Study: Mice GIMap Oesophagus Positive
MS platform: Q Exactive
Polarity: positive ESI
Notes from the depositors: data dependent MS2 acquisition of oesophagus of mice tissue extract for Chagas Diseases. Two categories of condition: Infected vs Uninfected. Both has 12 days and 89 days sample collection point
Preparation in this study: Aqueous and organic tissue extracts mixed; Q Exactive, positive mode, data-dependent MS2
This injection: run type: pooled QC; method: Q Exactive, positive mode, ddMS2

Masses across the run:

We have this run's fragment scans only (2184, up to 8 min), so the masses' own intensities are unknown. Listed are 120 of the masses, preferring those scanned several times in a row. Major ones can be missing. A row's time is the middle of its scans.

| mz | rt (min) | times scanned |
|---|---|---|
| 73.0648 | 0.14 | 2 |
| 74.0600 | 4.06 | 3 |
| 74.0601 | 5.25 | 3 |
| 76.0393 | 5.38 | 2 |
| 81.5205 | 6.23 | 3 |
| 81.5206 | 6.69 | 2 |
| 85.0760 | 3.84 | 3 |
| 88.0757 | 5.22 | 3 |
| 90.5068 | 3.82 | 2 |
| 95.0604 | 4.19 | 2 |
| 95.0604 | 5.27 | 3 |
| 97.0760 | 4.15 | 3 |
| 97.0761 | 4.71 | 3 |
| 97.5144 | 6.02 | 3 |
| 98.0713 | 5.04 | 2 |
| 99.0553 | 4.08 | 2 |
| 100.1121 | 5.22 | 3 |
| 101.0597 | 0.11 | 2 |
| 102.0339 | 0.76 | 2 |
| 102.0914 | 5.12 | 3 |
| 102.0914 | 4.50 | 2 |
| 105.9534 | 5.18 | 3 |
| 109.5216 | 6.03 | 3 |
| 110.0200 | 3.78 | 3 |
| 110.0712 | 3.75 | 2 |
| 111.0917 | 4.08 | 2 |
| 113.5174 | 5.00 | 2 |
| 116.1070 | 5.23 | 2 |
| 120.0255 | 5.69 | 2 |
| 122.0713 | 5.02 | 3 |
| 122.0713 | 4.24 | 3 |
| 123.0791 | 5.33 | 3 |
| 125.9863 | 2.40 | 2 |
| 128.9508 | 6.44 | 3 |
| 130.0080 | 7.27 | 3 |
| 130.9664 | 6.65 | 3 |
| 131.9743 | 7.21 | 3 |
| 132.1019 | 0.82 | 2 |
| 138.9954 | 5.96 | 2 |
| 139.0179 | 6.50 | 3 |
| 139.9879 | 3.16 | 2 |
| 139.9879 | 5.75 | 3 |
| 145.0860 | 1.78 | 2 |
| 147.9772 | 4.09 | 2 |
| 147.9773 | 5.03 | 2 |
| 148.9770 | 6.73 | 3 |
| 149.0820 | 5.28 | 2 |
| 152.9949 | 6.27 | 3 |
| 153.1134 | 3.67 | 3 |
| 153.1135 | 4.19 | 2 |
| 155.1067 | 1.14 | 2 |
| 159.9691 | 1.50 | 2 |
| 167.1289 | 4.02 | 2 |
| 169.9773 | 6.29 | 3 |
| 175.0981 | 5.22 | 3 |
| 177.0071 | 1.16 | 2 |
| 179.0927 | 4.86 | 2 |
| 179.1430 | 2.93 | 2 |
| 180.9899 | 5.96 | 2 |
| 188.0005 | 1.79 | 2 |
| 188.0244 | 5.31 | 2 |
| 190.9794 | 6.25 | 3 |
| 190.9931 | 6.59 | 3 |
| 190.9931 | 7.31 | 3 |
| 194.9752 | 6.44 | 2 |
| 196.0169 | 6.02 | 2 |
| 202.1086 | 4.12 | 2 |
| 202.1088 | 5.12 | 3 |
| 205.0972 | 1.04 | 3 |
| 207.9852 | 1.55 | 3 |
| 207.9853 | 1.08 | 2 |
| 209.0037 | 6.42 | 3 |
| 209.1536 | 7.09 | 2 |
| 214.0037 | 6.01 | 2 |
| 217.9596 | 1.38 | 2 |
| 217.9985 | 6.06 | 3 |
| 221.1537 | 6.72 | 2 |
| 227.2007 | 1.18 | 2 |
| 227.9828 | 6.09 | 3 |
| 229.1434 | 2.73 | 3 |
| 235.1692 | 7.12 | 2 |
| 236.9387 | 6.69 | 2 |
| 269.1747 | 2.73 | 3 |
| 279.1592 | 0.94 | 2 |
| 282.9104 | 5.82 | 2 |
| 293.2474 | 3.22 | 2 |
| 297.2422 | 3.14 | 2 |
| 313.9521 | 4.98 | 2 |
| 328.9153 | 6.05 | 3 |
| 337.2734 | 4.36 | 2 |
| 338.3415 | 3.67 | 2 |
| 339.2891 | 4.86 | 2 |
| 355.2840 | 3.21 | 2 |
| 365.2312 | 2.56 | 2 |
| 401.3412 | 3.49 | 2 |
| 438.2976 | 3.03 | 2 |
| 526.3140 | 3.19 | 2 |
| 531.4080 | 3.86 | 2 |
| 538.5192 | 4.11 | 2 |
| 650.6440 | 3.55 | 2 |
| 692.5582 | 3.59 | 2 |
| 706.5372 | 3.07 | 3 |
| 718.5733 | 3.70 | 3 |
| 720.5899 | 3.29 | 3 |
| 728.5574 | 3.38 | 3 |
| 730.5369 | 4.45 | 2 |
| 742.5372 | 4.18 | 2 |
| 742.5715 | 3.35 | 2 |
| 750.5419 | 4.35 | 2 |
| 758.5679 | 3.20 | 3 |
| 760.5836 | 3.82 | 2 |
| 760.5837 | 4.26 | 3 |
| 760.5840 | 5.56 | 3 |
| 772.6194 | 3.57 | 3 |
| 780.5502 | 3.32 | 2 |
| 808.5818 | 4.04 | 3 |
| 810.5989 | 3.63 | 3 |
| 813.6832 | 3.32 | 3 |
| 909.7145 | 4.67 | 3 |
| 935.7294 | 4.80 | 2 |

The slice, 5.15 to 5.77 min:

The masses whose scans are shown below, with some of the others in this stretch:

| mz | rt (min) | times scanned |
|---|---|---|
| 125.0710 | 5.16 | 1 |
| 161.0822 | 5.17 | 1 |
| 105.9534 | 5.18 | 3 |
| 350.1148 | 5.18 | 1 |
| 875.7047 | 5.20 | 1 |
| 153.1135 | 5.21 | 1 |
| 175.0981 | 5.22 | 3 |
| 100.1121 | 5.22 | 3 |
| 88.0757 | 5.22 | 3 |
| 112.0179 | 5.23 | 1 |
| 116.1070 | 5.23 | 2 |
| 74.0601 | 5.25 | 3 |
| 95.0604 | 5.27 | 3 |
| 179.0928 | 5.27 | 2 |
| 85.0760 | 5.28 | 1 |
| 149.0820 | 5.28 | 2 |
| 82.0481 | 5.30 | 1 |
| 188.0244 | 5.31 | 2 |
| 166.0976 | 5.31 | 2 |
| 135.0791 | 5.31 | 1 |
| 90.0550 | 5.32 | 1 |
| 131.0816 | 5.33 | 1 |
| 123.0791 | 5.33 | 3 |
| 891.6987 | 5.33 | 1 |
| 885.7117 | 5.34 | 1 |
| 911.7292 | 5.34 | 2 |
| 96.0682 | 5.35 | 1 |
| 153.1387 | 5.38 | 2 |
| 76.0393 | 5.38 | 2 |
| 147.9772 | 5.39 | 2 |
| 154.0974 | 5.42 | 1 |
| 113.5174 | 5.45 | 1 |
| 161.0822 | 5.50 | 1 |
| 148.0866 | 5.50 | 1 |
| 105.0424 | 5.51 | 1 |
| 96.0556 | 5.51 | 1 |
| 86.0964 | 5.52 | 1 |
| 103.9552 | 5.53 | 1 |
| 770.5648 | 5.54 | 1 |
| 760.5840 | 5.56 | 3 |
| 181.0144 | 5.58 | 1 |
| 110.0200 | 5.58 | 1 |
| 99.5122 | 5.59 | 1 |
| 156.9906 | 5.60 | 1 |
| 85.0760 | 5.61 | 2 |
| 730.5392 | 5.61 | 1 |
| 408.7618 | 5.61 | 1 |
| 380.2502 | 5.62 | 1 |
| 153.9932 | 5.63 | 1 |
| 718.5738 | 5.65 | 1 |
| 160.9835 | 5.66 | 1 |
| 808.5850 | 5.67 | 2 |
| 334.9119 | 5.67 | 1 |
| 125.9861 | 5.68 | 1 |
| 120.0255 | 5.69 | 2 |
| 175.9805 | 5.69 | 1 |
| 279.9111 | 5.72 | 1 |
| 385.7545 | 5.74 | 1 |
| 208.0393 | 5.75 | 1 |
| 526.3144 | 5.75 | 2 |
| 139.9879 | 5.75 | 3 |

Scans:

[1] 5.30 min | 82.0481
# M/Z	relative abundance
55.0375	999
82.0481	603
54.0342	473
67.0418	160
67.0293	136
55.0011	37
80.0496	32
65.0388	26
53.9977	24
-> Neutral losses: HCN to 55.0375.

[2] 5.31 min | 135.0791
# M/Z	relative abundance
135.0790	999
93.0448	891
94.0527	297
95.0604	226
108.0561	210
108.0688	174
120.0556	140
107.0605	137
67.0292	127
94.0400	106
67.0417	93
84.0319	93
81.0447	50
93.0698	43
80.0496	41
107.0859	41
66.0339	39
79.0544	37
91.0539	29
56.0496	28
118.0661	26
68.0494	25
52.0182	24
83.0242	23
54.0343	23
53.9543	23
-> Neutral losses: HCN to 108.0688. Small ions: 120.0556 C6H6N3+, 107.0605 C6H7N2+, 95.0604 C5H7N2+, 94.0400 C4H4N3+, 93.0448 C5H5N2+, 81.0447 C4H5N2+, 67.0292 C3H3N2+.

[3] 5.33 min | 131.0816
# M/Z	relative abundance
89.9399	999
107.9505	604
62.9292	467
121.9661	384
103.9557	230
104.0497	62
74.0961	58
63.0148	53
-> Best ion formula, uncertain: C5H11N2O2+. A better scan would help confirm this. Some main peaks are unassigned, so the spectrum may be mixed.

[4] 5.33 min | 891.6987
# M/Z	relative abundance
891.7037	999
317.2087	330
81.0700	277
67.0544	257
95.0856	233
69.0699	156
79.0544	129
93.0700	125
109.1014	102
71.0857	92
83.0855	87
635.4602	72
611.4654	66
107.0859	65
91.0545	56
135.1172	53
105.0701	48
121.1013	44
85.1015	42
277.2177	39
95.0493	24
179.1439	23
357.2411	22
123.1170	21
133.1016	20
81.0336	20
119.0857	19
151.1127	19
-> Small ions: 135.1172 C10H15+, 133.1016 C10H13+, 123.1170 C9H15+, 121.1013 C9H13+, 119.0857 C9H11+, 109.1014 C8H13+, 107.0859 C8H11+, 105.0701 C8H9+, 95.0856 C7H11+, 95.0493 C6H7O+, 93.0700 C7H9+, 91.0545 C7H7+, 85.1015 C6H13+, 83.0855 C6H11+, 81.0700 C6H9+, 81.0336 C5H5O+, 79.0544 C6H7+, 71.0857 C5H11+, 69.0699 C5H9+, 67.0544 C5H7+. Commonly read as 91.0545 (benzyl or tropylium), though other structures fit.

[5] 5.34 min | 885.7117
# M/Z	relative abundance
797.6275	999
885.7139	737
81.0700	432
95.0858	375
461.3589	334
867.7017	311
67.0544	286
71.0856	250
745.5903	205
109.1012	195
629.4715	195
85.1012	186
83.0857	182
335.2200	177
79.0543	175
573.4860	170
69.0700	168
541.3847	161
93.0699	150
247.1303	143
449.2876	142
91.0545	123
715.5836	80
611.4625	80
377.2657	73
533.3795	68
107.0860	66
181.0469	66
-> Neutral losses: H2O to 867.7017. Small ions: 109.1012 C8H13+, 107.0860 C8H11+, 95.0858 C7H11+, 93.0699 C7H9+, 91.0545 C7H7+, 85.1012 C6H13+, 83.0857 C6H11+, 81.0700 C6H9+, 79.0543 C6H7+, 71.0856 C5H11+, 69.0700 C5H9+, 67.0544 C5H7+.

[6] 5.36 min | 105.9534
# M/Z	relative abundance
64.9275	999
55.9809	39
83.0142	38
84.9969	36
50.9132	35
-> Likely inorganic or metal-containing ion. Confidence 0.65.

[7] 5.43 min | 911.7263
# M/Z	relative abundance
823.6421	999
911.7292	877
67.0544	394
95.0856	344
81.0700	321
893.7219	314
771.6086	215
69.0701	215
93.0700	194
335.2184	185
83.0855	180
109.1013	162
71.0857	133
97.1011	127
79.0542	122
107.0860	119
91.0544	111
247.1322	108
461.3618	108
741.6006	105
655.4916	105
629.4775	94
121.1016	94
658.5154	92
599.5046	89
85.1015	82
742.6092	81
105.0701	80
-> Best ion formula, uncertain: C55H100NaO8+.
Peaks: 67.0544 C5H7+ | 69.0701 C5H9+ | 71.0857 C5H11+ | 79.0542 C6H7+ | 81.0700 C6H9+ | 83.0855 C6H11+ | 85.1015 C6H13+ | 91.0544 C7H7+ | 93.0700 C7H9+ | 95.0856 C7H11+ | 97.1011 C7H13+ | 105.0701 C8H9+ | 107.0860 C8H11+ | 109.1013 C8H13+ | 121.1016 C9H13+ | 247.1322 C15H19O3+ | 335.2184 C18H32NaO4+ | 599.5046 C39H67O4+ | 655.4916 C39H68NaO6+ | 771.6086 C46H84NaO7+ | 823.6421 C50H88NaO7+ loss of C5H12O | 893.7219 C55H98NaO7+ loss of H2O | 911.7292 precursor

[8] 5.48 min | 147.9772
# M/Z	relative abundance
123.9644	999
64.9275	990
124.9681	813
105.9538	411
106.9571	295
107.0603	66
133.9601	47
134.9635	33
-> Likely inorganic or metal-containing ion. Confidence 0.80.

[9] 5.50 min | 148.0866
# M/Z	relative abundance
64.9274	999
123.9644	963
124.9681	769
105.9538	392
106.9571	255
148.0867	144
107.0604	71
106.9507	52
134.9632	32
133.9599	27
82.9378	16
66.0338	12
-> Best ion formula, uncertain: C8H10N3+. Some main peaks are unassigned, so the spectrum may be mixed.

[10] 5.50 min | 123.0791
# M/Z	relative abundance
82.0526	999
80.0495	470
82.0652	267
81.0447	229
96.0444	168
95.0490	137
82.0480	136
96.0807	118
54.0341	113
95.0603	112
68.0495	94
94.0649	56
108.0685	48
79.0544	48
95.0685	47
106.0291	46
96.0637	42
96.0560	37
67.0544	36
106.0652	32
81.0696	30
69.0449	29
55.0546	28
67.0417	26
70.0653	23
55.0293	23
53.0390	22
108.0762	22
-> Neutral losses: C2H4 to 95.0490. Small ions: 95.0603 C5H7N2+, 95.0490 C6H7O+, 94.0649 C6H8N+, 82.0652 C5H8N+, 81.0447 C4H5N2+, 80.0495 C5H6N+, 68.0495 C4H6N+, 54.0341 C3H4N+.

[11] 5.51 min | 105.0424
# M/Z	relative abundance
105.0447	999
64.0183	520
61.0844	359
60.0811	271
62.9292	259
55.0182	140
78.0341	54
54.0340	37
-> Composition C4H6N2Na+; not identified further. Another ion of the same compound would help confirm this.

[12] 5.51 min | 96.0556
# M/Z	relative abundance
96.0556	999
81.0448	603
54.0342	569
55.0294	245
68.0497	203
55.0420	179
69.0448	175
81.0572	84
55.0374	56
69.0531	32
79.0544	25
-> Best ion formula, uncertain: C4H6N3+. Confidence 0.70.
Chance of each structure for C4H5N3 [M+H]+: 14% 2-aminopyrimidine, Nc1ncccn1 | 86% something else
Peaks: 54.0342 C3H4N+ loss of CH2N2 | 55.0294 C2H3N2+ loss of C2H3N | 69.0448 C3H5N2+ loss of HCN | 96.0556 precursor

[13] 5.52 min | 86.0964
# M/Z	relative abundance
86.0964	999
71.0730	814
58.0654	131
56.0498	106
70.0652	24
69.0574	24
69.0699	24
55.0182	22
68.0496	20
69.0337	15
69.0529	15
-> Best ion formula, uncertain: C5H12N+. A better scan would help confirm this. Confidence 0.90.
Peaks: 56.0498 C3H6N+ loss of C2H6 | 58.0654 C3H8N+ loss of C2H4 | 86.0964 precursor

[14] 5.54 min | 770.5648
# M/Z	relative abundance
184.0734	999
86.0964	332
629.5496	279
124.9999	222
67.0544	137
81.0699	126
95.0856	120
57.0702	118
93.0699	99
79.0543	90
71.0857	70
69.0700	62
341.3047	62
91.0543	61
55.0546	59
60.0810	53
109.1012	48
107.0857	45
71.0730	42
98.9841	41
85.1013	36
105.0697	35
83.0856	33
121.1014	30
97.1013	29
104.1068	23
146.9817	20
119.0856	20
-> Small ions: 95.0856 C7H11+, 93.0699 C7H9+, 91.0543 C7H7+, 86.0964 C5H12N+, 81.0699 C6H9+, 79.0543 C6H7+, 71.0857 C5H11+, 69.0700 C5H9+, 67.0544 C5H7+, 60.0810 C3H10N+, 57.0702 C4H9+, 55.0546 C4H7+.

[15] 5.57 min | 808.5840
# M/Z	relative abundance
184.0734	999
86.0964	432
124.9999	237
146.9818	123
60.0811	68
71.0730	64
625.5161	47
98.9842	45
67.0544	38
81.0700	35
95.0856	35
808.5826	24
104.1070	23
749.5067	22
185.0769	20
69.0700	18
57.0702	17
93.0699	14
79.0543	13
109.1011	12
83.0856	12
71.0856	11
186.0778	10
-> Best ion formula, uncertain: C44H84NNaO8P+. Confidence 0.52.
Peaks: 60.0811 C3H10N+ | 86.0964 C5H12N+ | 146.9818 C2H5NaO4P+ | 808.5826 precursor

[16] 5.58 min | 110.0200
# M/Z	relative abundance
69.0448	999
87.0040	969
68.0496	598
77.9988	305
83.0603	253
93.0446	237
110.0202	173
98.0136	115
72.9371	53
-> No annotation.

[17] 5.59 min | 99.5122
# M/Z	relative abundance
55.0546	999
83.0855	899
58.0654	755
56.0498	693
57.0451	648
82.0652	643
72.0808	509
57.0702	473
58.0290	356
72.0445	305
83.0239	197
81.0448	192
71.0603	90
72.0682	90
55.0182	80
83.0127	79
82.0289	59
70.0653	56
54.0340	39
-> Unassigned.

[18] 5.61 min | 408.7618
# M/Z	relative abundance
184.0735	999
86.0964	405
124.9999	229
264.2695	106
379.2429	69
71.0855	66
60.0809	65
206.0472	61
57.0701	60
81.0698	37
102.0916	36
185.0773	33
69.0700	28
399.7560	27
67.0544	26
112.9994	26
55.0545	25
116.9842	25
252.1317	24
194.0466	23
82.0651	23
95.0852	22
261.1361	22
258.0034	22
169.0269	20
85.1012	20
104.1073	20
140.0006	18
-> Small ions: 86.0964 C5H12N+, 71.0855 C5H11+, 60.0809 C3H10N+, 57.0701 C4H9+.

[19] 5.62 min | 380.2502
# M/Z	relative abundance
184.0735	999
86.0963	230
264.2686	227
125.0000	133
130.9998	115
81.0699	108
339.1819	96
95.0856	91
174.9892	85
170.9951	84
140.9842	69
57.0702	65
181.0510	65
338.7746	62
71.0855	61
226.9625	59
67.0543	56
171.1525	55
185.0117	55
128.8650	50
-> Small ions: 95.0856 C7H11+, 86.0963 C5H12N+, 81.0699 C6H9+, 71.0855 C5H11+, 67.0543 C5H7+, 57.0702 C4H9+.

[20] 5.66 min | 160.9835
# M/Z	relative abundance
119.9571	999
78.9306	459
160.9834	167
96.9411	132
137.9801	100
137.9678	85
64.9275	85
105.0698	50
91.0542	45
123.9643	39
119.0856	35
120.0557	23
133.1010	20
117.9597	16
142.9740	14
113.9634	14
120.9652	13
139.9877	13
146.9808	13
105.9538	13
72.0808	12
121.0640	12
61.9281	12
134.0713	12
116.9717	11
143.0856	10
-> Likely inorganic or metal-containing ion. Confidence 0.80.

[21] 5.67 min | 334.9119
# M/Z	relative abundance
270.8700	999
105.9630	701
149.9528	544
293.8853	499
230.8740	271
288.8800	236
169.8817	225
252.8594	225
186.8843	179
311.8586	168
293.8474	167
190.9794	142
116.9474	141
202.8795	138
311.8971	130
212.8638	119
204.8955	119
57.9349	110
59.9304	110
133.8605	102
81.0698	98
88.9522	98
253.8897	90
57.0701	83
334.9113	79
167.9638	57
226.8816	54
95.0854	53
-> Likely inorganic or metal-containing ion. Confidence 0.80.

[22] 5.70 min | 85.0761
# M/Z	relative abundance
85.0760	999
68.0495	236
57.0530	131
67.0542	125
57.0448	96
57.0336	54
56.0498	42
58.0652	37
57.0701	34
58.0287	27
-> Likely formula C4H8N2 ([M+H]+, ion C4H9N2+). Confidence 0.85.
Peaks: 56.0498 C3H6N+ loss of CH3N | 57.0448 C2H5N2+ loss of C2H4 | 58.0652 C3H8N+ loss of HCN | 68.0495 C4H6N+ loss of NH3 | 85.0760 precursor

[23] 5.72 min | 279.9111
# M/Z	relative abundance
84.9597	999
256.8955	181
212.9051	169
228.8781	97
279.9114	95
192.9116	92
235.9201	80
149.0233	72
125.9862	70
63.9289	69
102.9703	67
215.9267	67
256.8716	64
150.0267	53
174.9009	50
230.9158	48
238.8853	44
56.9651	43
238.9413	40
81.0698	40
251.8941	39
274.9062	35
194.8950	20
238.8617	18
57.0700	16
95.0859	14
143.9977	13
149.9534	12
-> Likely inorganic or metal-containing ion. Confidence 0.80.

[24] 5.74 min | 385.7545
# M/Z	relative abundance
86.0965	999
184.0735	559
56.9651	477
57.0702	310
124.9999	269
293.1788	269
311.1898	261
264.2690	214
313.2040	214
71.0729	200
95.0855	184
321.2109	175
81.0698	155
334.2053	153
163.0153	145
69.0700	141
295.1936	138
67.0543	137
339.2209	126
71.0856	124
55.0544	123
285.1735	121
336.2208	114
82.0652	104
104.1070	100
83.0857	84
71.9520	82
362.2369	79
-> Small ions: 104.1070 C5H14NO+, 95.0855 C7H11+, 86.0965 C5H12N+, 83.0857 C6H11+, 82.0652 C5H8N+, 81.0698 C6H9+, 71.0856 C5H11+, 69.0700 C5H9+, 67.0543 C5H7+, 57.0702 C4H9+, 55.0544 C4H7+.

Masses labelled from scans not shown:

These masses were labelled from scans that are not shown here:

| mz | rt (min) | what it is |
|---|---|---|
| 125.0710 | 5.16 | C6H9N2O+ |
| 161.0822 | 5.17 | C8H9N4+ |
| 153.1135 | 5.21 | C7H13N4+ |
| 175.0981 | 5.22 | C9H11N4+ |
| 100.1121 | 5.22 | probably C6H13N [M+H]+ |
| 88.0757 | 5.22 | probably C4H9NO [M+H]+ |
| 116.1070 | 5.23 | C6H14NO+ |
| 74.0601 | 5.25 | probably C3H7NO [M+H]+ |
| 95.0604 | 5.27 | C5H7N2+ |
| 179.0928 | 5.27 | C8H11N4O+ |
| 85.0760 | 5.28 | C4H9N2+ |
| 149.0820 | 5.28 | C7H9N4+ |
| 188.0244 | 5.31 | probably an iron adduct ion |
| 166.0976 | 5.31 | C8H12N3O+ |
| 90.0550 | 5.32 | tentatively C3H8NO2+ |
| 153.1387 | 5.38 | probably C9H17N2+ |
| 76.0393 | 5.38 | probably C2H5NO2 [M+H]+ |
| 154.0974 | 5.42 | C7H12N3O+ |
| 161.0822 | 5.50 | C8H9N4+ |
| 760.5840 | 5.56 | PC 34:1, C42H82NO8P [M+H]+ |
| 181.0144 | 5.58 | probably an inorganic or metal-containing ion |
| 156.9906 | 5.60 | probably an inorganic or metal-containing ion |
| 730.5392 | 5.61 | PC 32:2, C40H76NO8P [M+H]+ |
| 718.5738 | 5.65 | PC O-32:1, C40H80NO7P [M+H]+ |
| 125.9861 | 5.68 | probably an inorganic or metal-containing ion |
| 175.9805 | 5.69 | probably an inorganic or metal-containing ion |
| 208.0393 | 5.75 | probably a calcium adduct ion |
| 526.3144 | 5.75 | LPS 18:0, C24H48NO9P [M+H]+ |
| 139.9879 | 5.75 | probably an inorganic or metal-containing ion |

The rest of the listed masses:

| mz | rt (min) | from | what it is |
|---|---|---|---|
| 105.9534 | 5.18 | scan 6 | probably an inorganic or metal-containing ion |
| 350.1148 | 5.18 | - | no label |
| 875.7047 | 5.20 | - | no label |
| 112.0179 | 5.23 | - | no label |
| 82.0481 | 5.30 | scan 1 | no label |
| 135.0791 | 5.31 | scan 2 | no label |
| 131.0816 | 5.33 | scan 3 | tentatively C5H11N2O2+ (the spectrum may be mixed) |
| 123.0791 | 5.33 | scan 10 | no label |
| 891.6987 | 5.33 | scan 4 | no label |
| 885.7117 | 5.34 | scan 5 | no label |
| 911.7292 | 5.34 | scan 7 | tentatively C55H100NaO8+ |
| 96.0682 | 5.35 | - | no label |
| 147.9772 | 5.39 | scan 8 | probably an inorganic or metal-containing ion |
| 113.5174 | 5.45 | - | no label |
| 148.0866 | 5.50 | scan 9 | tentatively C8H10N3+ (the spectrum may be mixed) |
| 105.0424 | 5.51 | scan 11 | probably C4H6N2Na+ |
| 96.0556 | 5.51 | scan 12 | tentatively C4H6N3+ |
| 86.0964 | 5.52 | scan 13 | tentatively C5H12N+ |
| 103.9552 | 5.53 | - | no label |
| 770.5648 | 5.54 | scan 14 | no label |
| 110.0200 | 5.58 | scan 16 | no label |
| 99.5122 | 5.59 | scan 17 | no label |
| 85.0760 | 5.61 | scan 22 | probably C4H8N2 [M+H]+ |
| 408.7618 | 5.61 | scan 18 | no label |
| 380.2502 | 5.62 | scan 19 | no label |
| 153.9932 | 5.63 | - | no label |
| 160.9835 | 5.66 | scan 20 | probably an inorganic or metal-containing ion |
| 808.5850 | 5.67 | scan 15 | tentatively C44H84NNaO8P+ |
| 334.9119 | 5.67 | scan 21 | probably an inorganic or metal-containing ion |
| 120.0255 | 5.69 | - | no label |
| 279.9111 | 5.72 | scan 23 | probably an inorganic or metal-containing ion |
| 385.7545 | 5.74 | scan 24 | no label |